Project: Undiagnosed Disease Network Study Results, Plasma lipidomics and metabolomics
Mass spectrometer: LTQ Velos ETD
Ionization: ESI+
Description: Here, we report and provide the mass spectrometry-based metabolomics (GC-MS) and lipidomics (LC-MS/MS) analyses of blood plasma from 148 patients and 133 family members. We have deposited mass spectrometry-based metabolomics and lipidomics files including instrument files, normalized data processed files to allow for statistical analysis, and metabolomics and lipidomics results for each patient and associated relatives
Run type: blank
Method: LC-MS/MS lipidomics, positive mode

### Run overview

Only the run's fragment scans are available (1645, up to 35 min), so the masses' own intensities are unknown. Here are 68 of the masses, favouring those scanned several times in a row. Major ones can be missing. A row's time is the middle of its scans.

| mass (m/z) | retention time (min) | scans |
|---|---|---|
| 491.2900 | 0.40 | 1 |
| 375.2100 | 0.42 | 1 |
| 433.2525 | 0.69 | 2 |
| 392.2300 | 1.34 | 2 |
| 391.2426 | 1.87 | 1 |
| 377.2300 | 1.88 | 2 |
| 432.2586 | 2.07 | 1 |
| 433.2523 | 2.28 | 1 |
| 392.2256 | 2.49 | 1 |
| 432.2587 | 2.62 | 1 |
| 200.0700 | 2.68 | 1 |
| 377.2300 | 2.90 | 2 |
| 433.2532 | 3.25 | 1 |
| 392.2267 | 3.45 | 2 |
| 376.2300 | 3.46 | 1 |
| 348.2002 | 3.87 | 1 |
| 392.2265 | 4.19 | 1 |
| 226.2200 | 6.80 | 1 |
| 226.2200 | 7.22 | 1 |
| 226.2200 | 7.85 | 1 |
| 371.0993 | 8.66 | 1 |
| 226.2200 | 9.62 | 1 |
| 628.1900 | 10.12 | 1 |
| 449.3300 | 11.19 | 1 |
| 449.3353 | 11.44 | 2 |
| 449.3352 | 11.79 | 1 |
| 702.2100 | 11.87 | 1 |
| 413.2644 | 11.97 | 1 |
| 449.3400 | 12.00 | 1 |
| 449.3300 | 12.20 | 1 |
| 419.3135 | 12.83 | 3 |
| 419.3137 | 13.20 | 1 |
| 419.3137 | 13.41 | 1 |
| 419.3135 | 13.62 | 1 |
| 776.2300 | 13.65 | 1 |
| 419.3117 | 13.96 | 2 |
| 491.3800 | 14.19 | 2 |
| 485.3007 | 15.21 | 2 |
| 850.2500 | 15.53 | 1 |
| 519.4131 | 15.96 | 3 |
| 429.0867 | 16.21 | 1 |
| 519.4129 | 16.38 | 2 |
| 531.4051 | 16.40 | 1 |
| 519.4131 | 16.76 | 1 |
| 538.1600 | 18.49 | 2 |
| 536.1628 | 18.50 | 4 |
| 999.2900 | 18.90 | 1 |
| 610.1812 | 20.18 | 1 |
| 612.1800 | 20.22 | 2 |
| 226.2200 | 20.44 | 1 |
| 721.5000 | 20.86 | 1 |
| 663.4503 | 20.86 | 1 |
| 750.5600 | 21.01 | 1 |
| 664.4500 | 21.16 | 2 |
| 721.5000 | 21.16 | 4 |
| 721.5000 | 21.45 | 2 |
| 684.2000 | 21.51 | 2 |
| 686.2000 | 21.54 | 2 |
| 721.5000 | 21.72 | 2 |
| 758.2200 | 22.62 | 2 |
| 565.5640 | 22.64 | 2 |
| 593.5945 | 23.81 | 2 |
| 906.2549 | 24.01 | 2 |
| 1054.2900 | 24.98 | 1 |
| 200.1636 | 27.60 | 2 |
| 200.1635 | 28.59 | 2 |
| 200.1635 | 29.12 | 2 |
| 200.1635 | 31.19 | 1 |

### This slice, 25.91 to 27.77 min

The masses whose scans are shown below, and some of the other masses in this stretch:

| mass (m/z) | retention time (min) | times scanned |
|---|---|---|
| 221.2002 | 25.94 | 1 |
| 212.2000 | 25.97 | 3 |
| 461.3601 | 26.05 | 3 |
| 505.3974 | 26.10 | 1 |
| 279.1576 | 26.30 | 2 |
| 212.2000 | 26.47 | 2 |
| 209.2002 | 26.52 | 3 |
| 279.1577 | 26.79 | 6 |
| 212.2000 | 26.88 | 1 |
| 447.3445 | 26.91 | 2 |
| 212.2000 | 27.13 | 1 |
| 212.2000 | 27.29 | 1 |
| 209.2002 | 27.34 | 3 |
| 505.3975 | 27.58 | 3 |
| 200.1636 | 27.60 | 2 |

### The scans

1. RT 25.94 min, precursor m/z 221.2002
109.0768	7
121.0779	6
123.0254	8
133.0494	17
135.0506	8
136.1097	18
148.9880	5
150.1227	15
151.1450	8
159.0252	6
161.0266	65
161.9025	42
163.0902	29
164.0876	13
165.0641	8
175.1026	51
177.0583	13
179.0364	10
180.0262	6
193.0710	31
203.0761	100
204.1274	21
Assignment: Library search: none. No confident formula. Fragments with one fitting formula: 109.0768 C6H9N2+.

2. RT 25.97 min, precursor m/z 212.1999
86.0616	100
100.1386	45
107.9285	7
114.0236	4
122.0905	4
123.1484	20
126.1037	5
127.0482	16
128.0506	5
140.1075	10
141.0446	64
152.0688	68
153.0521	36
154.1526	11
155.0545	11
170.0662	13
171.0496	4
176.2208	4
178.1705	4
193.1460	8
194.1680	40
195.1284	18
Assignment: Best ion formula, uncertain: C13H26NO+. Much of the strong signal is not assigned to this ion.

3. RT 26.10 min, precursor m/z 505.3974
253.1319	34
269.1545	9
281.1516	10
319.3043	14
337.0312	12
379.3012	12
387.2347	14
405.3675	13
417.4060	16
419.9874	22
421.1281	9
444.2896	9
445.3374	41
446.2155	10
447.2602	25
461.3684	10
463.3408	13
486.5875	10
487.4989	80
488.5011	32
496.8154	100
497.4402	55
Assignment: Likely siloxane background ion. This scan alone may not settle the call.

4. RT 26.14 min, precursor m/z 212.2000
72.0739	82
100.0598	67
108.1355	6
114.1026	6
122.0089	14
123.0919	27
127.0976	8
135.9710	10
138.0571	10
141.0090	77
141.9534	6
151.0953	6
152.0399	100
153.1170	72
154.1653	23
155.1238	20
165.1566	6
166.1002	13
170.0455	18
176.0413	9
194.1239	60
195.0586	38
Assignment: Best ion formula, uncertain: C13H26NO+. This scan alone may not settle the call. Much of the strong signal is not assigned to this ion.

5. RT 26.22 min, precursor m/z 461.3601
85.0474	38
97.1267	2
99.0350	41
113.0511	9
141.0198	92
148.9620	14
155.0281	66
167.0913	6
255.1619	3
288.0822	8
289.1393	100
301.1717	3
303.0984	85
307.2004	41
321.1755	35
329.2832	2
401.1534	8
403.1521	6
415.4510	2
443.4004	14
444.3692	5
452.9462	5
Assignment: Best ion formula, uncertain: C29H49O4+. This scan alone may not settle the call. Much of the strong signal is not assigned to this ion.

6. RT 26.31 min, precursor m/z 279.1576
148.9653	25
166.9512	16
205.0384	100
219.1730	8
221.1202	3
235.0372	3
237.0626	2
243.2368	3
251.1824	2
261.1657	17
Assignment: The ion is C16H23O4+. This scan alone may not settle the call. Much of the strong signal is not assigned to this ion.

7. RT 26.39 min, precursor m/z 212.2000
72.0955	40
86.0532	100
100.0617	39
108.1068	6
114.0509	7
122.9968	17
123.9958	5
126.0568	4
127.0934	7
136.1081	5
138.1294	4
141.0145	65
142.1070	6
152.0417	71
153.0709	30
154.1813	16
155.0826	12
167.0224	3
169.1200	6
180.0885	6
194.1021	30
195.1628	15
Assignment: Best ion formula, uncertain: C13H26NO+. Much of the strong signal is not assigned to this ion.

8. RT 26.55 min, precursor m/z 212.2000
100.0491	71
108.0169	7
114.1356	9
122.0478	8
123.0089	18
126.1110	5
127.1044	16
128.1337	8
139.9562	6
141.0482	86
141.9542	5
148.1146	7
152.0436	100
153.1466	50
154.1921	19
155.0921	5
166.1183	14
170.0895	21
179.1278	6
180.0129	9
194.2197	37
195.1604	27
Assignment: Best ion formula, uncertain: C13H26NO+. Much of the strong signal is not assigned to this ion.

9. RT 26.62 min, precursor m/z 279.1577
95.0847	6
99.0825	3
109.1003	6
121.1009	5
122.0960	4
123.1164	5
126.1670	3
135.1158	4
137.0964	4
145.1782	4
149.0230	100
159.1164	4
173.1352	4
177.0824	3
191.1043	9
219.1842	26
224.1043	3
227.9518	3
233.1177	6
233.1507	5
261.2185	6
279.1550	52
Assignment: Likely formula C16H22O4 ([M+H]+, ion C16H23O4+). Likely class: Benzene and substituted derivatives.
Chance of each structure for C16H22O4 [M+H]+:
Dibutyl phthalate, CCCCOC(=O)c1ccccc1C(=O)OCCCC, p=11%
Octyl hydrogen phthalate, CCCCCCCCOC(=O)c1ccccc1C(=O)O, p=3%
Diisobutyl phthalate, CC(C)COC(=O)c1ccccc1C(=O)OCC(C)C, p=3%
something else, p=83%
Assigned peaks:
m/z 95.0847 C7H11+ (loss of C9H12O4)
m/z 109.1003 C8H13+ (loss of C8H10O4)
m/z 121.1009 C9H13+ (loss of C7H10O4)
m/z 123.1164 C9H15+ (loss of C7H8O4)
m/z 135.1158 C10H15+ (loss of C6H8O4)
m/z 137.0964 C9H13O+ (loss of C7H10O3)
m/z 149.0230 C8H5O3+ (loss of C8H18O)
m/z 233.1177 C14H17O3+ (loss of C2H6O)

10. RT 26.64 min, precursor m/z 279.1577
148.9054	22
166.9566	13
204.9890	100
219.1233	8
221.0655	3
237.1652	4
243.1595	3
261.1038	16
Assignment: The ion is C16H23O4+. This scan alone may not settle the call. Much of the strong signal is not assigned to this ion.

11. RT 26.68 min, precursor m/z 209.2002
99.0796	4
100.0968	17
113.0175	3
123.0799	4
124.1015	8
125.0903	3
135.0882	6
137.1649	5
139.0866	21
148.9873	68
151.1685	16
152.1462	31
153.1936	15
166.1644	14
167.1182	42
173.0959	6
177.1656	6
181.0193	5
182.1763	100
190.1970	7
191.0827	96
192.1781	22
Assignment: Best ion formula, uncertain: C13H25N2+. Much of the strong signal is not assigned to this ion.

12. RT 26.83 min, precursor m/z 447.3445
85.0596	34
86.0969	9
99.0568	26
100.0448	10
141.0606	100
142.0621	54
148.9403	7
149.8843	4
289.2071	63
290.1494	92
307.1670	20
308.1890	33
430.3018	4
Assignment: Best ion formula, uncertain: C28H47O4+. This scan alone may not settle the call. Much of the strong signal is not assigned to this ion.

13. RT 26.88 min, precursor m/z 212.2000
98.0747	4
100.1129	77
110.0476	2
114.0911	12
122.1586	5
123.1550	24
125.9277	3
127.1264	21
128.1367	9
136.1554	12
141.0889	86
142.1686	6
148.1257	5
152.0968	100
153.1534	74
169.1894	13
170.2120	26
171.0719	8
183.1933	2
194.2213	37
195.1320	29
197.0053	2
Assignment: Best ion formula, uncertain: C13H26NO+. This scan alone may not settle the call. Much of the strong signal is not assigned to this ion.

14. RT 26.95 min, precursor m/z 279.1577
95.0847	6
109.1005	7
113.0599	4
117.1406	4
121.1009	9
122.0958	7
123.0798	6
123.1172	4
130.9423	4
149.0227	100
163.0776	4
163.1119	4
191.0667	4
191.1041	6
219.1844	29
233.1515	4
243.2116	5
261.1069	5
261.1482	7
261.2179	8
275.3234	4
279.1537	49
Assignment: Likely formula C16H22O4 ([M+H]+, ion C16H23O4+). Likely class: Benzene and substituted derivatives.
Chance of each structure for C16H22O4 [M+H]+:
Dibutyl phthalate, CCCCOC(=O)c1ccccc1C(=O)OCCCC, p=11%
something else, p=89%
Assigned peaks:
m/z 95.0847 C7H11+ (loss of C9H12O4)
m/z 109.1005 C8H13+ (loss of C8H10O4)
m/z 121.1009 C9H13+ (loss of C7H10O4)
m/z 123.0798 C8H11O+ (loss of C8H12O3)
m/z 123.1172 C9H15+ (loss of C7H8O4)
m/z 149.0227 C8H5O3+ (loss of C8H18O)
m/z 163.1119 C11H15O+ (loss of C5H8O3)
m/z 261.1482 C16H21O3+ (loss of H2O)

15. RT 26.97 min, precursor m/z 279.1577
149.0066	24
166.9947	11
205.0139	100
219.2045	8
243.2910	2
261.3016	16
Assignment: The ion is C16H23O4+. This scan alone may not settle the call. Much of the strong signal is not assigned to this ion.

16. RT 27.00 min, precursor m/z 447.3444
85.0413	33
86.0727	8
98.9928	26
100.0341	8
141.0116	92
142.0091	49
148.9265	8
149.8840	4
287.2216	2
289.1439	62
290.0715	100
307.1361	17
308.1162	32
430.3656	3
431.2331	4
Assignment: Best ion formula, uncertain: C28H47O4+. This scan alone may not settle the call. Much of the strong signal is not assigned to this ion.

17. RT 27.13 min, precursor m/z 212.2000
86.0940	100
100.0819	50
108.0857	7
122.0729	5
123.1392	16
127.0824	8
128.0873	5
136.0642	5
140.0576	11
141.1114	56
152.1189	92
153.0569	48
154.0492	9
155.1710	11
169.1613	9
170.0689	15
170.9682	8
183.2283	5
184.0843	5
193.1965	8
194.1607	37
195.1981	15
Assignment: Best ion formula, uncertain: C13H26NO+. Much of the strong signal is not assigned to this ion.

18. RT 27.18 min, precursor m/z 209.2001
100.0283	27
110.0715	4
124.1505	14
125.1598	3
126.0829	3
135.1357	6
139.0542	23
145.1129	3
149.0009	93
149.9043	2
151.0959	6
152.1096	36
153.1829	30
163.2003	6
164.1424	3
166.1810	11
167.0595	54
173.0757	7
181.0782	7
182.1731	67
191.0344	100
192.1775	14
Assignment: Best ion formula, uncertain: C13H25N2+. This scan alone may not settle the call. Much of the strong signal is not assigned to this ion.

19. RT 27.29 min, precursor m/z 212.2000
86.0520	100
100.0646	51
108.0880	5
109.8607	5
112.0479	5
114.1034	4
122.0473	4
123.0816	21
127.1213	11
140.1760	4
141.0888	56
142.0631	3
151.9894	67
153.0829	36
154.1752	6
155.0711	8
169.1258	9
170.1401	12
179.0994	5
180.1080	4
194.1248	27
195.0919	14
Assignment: Best ion formula, uncertain: C13H26NO+. Much of the strong signal is not assigned to this ion.

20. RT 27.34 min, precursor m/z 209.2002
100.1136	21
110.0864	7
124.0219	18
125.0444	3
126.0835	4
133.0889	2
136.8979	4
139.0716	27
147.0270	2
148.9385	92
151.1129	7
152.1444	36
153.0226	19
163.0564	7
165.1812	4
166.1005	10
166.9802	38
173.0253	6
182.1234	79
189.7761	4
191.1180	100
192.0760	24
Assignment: Best ion formula, uncertain: C13H25N2+. This scan alone may not settle the call. Much of the strong signal is not assigned to this ion.

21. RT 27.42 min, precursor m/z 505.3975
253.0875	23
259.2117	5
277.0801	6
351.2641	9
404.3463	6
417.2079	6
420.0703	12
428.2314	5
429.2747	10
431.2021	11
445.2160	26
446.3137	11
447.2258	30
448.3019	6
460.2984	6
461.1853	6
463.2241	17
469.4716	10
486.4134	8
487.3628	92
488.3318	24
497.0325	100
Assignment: Best ion formula, uncertain: C30H53N2O4+. This scan alone may not settle the call.

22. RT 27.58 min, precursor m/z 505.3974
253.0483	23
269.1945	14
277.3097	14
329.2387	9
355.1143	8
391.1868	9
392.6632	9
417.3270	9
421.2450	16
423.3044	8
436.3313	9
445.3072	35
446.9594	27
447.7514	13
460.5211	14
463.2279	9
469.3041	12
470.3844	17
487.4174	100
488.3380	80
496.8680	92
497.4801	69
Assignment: Best ion formula, uncertain: C30H53N2O4+. This scan alone may not settle the call. Much of the strong signal is not assigned to this ion.

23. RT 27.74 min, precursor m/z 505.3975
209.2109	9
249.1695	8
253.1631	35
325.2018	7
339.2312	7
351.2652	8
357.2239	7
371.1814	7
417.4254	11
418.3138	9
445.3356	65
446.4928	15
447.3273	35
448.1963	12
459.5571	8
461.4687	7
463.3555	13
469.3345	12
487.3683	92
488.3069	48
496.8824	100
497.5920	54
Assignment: Best ion formula, uncertain: C30H53N2O4+. This scan alone may not settle the call.

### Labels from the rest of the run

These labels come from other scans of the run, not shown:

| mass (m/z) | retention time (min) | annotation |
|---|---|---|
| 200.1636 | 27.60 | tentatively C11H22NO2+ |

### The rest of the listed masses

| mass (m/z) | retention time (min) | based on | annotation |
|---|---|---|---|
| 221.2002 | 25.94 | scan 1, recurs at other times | unassigned (perhaps background, or a peak's tail) |
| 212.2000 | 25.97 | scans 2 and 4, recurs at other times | tentatively C13H26NO+ (the spectrum may be mixed) (perhaps background, or a peak's tail) |
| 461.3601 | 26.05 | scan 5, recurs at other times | tentatively C29H49O4+ (the spectrum may be mixed) (perhaps background, or a peak's tail) |
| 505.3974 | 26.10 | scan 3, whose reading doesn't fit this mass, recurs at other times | unassigned (perhaps background, or a peak's tail) |
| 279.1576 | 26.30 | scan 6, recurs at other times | probably C16H23O4+ (the spectrum may be mixed) (perhaps background, or a peak's tail) |
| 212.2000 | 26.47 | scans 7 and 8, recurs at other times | tentatively C13H26NO+ (the spectrum may be mixed) (perhaps background, or a peak's tail) |
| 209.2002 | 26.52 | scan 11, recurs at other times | tentatively C13H25N2+ (the spectrum may be mixed) (perhaps background, or a peak's tail) |
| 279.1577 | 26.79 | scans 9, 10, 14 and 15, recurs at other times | probably C16H22O4 [M+H]+ (perhaps background, or a peak's tail) |
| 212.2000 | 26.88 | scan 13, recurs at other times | tentatively C13H26NO+ (the spectrum may be mixed) (perhaps background, or a peak's tail) |
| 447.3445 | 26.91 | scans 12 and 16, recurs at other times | tentatively C28H47O4+ (the spectrum may be mixed) (perhaps background, or a peak's tail) |
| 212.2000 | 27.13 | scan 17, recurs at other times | tentatively C13H26NO+ (the spectrum may be mixed) (perhaps background, or a peak's tail) |
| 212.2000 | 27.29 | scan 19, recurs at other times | tentatively C13H26NO+ (the spectrum may be mixed) (perhaps background, or a peak's tail) |
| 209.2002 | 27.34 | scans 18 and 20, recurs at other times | tentatively C13H25N2+ (the spectrum may be mixed) (perhaps background, or a peak's tail) |
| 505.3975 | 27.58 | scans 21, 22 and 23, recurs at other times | tentatively C30H53N2O4+ (perhaps background, or a peak's tail) |